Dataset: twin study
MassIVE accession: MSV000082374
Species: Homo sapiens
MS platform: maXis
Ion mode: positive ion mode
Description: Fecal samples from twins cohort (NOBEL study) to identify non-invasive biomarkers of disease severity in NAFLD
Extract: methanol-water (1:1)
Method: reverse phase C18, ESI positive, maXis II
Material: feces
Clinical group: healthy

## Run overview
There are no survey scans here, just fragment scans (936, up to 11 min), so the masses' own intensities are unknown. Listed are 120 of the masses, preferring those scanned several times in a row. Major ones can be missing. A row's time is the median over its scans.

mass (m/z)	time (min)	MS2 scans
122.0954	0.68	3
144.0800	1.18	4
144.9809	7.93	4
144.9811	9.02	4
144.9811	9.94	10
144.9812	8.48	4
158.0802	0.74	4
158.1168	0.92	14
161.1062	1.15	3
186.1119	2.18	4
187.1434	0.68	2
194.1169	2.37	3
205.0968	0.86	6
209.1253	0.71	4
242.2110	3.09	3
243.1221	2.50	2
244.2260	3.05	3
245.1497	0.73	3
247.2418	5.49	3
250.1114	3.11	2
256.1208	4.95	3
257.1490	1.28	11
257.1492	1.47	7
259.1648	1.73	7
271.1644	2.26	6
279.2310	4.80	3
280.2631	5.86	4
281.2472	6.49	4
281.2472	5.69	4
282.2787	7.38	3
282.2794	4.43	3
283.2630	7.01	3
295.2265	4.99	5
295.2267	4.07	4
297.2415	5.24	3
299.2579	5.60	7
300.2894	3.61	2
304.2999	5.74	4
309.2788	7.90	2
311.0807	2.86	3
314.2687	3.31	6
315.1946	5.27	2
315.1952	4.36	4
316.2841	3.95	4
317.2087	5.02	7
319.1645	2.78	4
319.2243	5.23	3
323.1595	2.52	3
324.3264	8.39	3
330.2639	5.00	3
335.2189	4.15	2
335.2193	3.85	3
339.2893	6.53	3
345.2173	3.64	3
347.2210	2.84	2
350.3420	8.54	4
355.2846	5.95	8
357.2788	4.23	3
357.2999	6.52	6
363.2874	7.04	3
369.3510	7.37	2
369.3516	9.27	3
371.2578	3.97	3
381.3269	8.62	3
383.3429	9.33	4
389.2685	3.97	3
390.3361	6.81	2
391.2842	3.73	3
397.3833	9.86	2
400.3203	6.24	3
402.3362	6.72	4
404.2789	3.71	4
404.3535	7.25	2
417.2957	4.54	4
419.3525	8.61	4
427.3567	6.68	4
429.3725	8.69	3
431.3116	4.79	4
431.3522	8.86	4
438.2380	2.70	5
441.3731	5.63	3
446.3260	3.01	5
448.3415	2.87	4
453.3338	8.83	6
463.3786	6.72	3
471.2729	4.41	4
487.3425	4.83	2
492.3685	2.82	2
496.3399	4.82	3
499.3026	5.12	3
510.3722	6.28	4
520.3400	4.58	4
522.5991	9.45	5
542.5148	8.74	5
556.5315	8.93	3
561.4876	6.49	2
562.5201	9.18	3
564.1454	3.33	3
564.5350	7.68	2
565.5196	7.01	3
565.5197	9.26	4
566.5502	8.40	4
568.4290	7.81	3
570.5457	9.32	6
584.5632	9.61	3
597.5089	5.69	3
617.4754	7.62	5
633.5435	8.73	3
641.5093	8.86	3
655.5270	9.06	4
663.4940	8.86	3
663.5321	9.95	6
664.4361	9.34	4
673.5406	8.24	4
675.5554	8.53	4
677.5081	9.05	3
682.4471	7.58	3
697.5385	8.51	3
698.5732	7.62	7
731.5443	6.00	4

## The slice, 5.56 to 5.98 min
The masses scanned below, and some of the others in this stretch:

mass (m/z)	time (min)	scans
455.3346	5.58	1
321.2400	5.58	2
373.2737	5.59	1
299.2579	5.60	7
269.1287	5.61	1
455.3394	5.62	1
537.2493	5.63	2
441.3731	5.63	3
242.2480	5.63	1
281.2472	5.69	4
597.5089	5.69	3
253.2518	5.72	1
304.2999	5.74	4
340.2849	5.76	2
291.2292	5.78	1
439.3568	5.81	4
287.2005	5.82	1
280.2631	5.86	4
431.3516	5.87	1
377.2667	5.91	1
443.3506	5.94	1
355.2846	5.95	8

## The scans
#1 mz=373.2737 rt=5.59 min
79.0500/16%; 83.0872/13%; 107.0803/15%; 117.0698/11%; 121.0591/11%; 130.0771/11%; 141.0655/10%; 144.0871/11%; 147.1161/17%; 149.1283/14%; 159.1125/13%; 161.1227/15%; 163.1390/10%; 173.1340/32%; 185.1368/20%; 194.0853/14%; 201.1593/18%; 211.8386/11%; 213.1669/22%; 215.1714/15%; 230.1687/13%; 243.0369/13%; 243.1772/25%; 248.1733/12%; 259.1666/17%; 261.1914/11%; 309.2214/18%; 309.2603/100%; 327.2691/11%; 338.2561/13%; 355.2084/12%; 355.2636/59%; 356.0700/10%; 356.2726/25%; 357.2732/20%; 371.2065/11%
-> Tentative composition C24H37O3+. Some main peaks are unassigned, so the spectrum may be mixed.

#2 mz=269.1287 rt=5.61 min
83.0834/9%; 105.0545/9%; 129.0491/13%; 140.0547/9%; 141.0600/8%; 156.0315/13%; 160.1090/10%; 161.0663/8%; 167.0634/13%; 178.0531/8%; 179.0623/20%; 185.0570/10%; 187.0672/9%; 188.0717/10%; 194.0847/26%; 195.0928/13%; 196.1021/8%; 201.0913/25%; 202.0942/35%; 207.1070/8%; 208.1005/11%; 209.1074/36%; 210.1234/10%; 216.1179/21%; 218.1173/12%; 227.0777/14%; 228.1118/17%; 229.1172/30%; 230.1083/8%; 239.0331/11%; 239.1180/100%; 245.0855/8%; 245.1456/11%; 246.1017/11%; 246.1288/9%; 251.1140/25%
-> Tentative composition C16H17N2O2+. Some main peaks are unassigned, so the spectrum may be mixed.

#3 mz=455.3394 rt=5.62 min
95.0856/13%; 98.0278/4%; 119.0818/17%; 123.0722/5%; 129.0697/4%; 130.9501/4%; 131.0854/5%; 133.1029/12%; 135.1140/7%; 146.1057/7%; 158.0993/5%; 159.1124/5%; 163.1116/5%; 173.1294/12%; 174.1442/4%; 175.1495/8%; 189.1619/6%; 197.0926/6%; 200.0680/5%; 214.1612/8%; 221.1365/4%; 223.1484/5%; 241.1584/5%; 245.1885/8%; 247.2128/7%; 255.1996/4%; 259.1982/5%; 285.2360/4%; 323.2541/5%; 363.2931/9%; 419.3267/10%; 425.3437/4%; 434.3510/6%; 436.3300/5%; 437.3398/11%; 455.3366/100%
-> By mass alone: 163.1116 C11H15O+, 159.1124 C7H15N2O2+, 131.0854 C10H11+, 129.0697 C10H9+, 95.0856 C7H11+.

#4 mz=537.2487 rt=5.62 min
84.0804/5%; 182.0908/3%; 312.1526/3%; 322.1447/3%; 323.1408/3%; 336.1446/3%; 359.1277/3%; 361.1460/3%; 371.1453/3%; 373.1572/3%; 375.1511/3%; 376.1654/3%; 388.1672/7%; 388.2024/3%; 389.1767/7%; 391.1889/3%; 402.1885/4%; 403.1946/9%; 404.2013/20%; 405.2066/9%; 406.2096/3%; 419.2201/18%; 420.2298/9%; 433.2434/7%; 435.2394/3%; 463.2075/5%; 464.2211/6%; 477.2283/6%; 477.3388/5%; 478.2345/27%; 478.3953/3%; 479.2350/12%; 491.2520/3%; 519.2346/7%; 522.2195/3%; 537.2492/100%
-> Tentative composition C32H33N4O4+.

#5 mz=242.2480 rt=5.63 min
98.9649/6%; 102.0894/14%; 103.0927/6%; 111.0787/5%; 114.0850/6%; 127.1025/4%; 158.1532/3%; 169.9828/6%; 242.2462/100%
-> Tentative composition C15H32NO+. A better scan would help confirm this.

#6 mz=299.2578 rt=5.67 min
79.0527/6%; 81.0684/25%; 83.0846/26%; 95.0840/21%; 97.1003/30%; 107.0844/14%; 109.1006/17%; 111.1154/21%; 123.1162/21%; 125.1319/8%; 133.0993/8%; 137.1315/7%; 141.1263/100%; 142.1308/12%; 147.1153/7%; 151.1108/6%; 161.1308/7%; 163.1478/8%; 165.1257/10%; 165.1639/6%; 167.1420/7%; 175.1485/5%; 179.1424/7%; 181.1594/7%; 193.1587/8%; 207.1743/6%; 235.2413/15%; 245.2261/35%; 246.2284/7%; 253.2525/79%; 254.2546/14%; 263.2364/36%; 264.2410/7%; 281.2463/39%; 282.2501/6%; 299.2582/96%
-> Ion formula C18H35O3+; adduct and structure open.
Fragment ions:
- 299.2582 = C18H35O3+ precursor
- 281.2463 = C18H33O2+ (loss of H2O)
- 263.2364 = C18H31O+ (loss of 2 H2O)
- 253.2525 = C17H33O+ (loss of CH2O2)
- 245.2261 = C18H29+ (loss of 3 H2O)
- 235.2413 = C17H31+ (loss of CH2O2 + H2O)
- 167.1420 = C11H19O+ (loss of C7H16O2)
- 165.1639 = C12H21+ (loss of C6H14O3)
- 163.1478 = C12H19+
- 161.1308 = C12H17+
- 151.1108 = C10H15O+
- 147.1153 = C11H15+
- 141.1263 = C9H17O+ (loss of C9H18O2)
- 137.1315 = C10H17+ (loss of C8H18O3)
- 125.1319 = C9H17+ (loss of C9H18O3)
- 123.1162 = C9H15+ (loss of C9H20O3)
- 111.1154 = C8H15+ (loss of C10H20O3)
- 109.1006 = C8H13+ (loss of C10H22O3)
- 107.0844 = C8H11+
- 97.1003 = C7H13+
- 83.0846 = C6H11+

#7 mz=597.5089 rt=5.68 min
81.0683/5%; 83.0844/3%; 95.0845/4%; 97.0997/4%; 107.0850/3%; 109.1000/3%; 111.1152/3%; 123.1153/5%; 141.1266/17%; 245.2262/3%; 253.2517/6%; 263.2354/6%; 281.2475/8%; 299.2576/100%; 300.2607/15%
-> Ion formula C36H69O6+; adduct and structure open. Class: Fatty Acyls.
Fragment ions:
- 299.2576 = C18H35O3+
- 281.2475 = C18H33O2+
- 263.2354 = C18H31O+
- 253.2517 = C17H33O+
- 141.1266 = C9H17O+
- 123.1153 = C9H15+

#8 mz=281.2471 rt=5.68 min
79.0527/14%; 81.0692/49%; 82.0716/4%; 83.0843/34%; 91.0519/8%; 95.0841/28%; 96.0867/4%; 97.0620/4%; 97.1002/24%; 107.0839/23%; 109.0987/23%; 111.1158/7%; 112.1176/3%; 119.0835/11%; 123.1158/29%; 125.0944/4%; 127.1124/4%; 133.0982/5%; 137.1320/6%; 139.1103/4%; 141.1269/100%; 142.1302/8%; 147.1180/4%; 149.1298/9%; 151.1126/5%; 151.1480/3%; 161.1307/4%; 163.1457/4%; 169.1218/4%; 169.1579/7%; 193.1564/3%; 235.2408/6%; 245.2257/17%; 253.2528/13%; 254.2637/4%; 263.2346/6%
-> Ion formula C18H33O2+; adduct and structure open.
Fragment ions:
- 263.2346 = C18H31O+ (loss of H2O)
- 245.2257 = C18H29+ (loss of 2 H2O)
- 235.2408 = C17H31+ (loss of CH2O2)
- 169.1579 = C11H21O+ (loss of C7H12O)
- 169.1218 = C10H17O2+ (loss of C8H16)
- 141.1269 = C9H17O+ (loss of C9H16O)
- 139.1103 = C9H15O+ (loss of C9H18O)
- 137.1320 = C10H17+ (loss of C8H16O2)
- 123.1158 = C9H15+ (loss of C9H18O2)
- 111.1158 = C8H15+ (loss of C10H18O2)
- 97.1002 = C7H13+ (loss of C11H20O2)
- 95.0841 = C7H11+ (loss of C11H22O2)
- 83.0843 = C6H11+ (loss of C12H22O2)
- 81.0692 = C6H9+

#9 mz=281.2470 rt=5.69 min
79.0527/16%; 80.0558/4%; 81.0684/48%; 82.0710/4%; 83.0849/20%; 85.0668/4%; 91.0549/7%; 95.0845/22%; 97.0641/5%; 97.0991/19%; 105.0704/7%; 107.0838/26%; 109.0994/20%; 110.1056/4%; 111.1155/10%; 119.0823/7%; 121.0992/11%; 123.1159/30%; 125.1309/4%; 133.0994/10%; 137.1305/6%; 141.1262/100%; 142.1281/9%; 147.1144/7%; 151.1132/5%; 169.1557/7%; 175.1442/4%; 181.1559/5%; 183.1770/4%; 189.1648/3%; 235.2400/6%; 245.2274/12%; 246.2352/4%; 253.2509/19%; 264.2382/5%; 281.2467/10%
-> Ion formula C18H33O2+; adduct and structure open. A better scan would help confirm this.
Fragment ions:
- 281.2467 = C18H33O2+ precursor
- 253.2509 = C17H33O+ (loss of CO)
- 235.2400 = C17H31+ (loss of CH2O2)
- 141.1262 = C9H17O+ (loss of C9H16O)
- 123.1159 = C9H15+ (loss of C9H18O2)
- 111.1155 = C8H15+ (loss of C10H18O2)
- 105.0704 = C8H9+
- 97.0641 = C6H9O+ (loss of C12H24O)
- 95.0845 = C7H11+ (loss of C11H22O2)
- 83.0849 = C6H11+ (loss of C12H22O2)

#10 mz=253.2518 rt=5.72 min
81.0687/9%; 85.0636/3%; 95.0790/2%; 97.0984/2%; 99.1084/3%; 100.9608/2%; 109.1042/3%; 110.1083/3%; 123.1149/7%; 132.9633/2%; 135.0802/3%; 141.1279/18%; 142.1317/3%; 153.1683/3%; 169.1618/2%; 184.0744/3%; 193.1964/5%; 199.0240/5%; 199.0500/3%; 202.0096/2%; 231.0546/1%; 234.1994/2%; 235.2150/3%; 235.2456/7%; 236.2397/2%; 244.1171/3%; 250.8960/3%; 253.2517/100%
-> Ion formula C17H33O+; adduct and structure open. A better scan would help confirm this.

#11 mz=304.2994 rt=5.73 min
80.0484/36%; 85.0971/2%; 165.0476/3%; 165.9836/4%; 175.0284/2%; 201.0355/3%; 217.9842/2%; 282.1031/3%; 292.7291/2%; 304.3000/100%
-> Ion formula C21H38N+; adduct and structure open. Class: Pyridines and derivatives.
Fragment ions:
- 304.3000 = C21H38N+ precursor
- 80.0484 = C5H6N+

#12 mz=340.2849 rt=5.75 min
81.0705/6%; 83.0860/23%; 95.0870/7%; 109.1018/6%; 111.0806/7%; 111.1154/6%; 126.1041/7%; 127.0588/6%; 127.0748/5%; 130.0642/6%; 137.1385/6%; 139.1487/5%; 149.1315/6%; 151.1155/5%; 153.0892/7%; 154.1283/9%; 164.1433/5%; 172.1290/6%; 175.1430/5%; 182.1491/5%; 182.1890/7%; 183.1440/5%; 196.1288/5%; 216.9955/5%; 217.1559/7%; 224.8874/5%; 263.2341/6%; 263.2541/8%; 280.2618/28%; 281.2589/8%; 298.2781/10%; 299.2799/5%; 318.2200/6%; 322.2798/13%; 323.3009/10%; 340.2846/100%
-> Ion formula C20H38NO3+; adduct and structure open.

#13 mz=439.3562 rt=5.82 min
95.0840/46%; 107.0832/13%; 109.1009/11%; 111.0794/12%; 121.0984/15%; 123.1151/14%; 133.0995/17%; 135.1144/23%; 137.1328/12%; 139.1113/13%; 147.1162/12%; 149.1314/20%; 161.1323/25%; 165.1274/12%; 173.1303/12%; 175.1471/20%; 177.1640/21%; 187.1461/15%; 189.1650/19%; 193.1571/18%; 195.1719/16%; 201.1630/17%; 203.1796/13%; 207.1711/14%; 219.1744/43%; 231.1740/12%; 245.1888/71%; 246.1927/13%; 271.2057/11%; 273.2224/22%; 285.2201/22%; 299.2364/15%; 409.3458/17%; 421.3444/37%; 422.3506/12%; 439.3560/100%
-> Ion formula C30H47O2+; adduct and structure open.
Fragment ions:
- 439.3560 = C30H47O2+ precursor
- 421.3444 = C30H45O+ (loss of H2O)
- 409.3458 = C29H45O+ (loss of CH2O)
- 299.2364 = C21H31O+ (loss of C9H16O)
- 285.2201 = C20H29O+ (loss of C10H18O)
- 271.2057 = C19H27O+ (loss of C11H20O)
- 245.1888 = C17H25O+ (loss of C13H22O)
- 231.1740 = C16H23O+
- 219.1744 = C15H23O+
- 201.1630 = C15H21+
- 193.1571 = C13H21O+
- 175.1471 = C13H19+
- 165.1274 = C11H17O+
- 161.1323 = C12H17+
- 149.1314 = C11H17+
- 147.1162 = C11H15+
- 139.1113 = C9H15O+
- 111.0794 = C7H11O+
- 109.1009 = C8H13+

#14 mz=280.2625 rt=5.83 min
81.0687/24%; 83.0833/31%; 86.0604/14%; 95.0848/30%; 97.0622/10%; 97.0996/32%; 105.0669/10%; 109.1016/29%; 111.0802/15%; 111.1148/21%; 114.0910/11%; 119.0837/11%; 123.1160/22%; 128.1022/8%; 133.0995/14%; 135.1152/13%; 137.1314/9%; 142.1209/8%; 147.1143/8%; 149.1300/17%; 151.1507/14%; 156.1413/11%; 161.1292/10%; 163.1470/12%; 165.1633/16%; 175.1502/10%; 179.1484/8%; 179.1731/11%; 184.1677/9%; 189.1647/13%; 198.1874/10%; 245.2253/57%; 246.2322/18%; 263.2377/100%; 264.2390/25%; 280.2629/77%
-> Tentative composition C18H34NO+.

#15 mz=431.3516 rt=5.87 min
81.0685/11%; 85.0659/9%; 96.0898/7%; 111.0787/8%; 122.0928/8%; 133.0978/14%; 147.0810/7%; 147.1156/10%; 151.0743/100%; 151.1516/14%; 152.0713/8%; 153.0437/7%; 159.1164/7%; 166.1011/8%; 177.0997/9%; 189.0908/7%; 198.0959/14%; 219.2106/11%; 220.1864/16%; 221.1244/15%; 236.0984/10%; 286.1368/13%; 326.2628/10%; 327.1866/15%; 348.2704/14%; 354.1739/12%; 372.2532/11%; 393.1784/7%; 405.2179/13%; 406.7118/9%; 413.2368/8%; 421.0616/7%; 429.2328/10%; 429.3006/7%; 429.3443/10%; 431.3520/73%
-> Tentative composition C28H47O3+.

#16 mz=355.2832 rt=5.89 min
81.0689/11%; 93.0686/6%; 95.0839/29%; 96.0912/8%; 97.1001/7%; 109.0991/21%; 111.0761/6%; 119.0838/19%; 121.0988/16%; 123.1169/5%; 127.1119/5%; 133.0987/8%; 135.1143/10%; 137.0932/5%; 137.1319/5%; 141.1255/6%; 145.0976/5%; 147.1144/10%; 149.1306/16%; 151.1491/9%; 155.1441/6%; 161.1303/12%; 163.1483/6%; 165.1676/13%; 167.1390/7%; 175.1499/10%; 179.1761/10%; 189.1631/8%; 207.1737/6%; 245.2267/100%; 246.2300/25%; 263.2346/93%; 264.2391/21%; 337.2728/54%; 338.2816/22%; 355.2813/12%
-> C21H38O4, seen as [M+H]+: MG 18:2. The chain is known only by its carbons and double bonds. Class: monoacylglycerol.
Fragment ions:
- 355.2813 = C21H39O4+ precursor
- 337.2728 = C21H37O3+ (loss of H2O)
- 263.2346 = C18H31O+ (loss of C3H8O3)
- 207.1737 = C14H23O+ (loss of C7H16O3)
- 189.1631 = C14H21+
- 163.1483 = C12H19+ (loss of C9H20O4)
- 137.1319 = C10H17+
- 123.1169 = C9H15+
- 97.1001 = C7H13+
- 93.0686 = C7H9+
- 81.0689 = C6H9+

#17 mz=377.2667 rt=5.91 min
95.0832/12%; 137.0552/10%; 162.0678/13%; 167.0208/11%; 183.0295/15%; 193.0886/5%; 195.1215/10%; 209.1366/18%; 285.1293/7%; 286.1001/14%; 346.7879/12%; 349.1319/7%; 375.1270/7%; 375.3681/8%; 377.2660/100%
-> Appears at about the same time as scan 16, and the two masses fit one molecule, C21H38O4, as [M+H]+ there and [M+Na]+ here. The ion is then C21H38NaO4+.

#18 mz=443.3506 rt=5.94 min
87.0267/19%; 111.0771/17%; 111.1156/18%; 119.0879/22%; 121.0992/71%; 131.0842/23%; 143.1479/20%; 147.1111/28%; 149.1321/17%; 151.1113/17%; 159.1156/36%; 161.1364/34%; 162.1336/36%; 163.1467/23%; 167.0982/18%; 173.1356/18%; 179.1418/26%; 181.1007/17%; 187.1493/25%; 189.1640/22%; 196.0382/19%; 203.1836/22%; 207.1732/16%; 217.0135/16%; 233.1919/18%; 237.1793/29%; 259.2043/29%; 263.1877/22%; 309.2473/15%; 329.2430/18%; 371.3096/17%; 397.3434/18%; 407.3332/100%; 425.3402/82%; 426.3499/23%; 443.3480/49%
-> Ion formula C29H47O3+; adduct and structure open.

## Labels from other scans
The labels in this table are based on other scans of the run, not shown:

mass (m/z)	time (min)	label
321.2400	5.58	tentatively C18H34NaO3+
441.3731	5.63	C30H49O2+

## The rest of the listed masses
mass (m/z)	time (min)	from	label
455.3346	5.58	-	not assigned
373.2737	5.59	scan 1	tentatively C24H37O3+ (the spectrum may be mixed)
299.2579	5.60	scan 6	C18H35O3+
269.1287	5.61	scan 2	tentatively C16H17N2O2+ (the spectrum may be mixed)
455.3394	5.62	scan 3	not assigned
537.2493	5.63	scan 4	tentatively C32H33N4O4+
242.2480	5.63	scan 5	tentatively C15H32NO+
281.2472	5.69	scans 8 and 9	C18H33O2+
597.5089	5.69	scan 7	C36H69O6+
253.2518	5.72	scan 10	probably C17H33O+
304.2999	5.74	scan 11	C21H38N+
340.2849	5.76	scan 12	probably C20H38NO3+
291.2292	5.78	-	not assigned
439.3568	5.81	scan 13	C30H47O2+
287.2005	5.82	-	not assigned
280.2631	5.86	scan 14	tentatively C18H34NO+
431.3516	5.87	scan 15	tentatively C28H47O3+
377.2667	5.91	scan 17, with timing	probably [M+Na]+ of the molecule that gives 355.2846 (putatively MG 18:2)
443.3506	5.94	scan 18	probably C29H47O3+
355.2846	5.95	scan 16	putatively MG 18:2, C21H38O4 [M+H]+

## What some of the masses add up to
- At 5.95 min, 2 masses probably come from one molecule, putatively MG 18:2 (C21H38O4): 355.2846 [M+H]+ and 377.2667 [M+Na]+.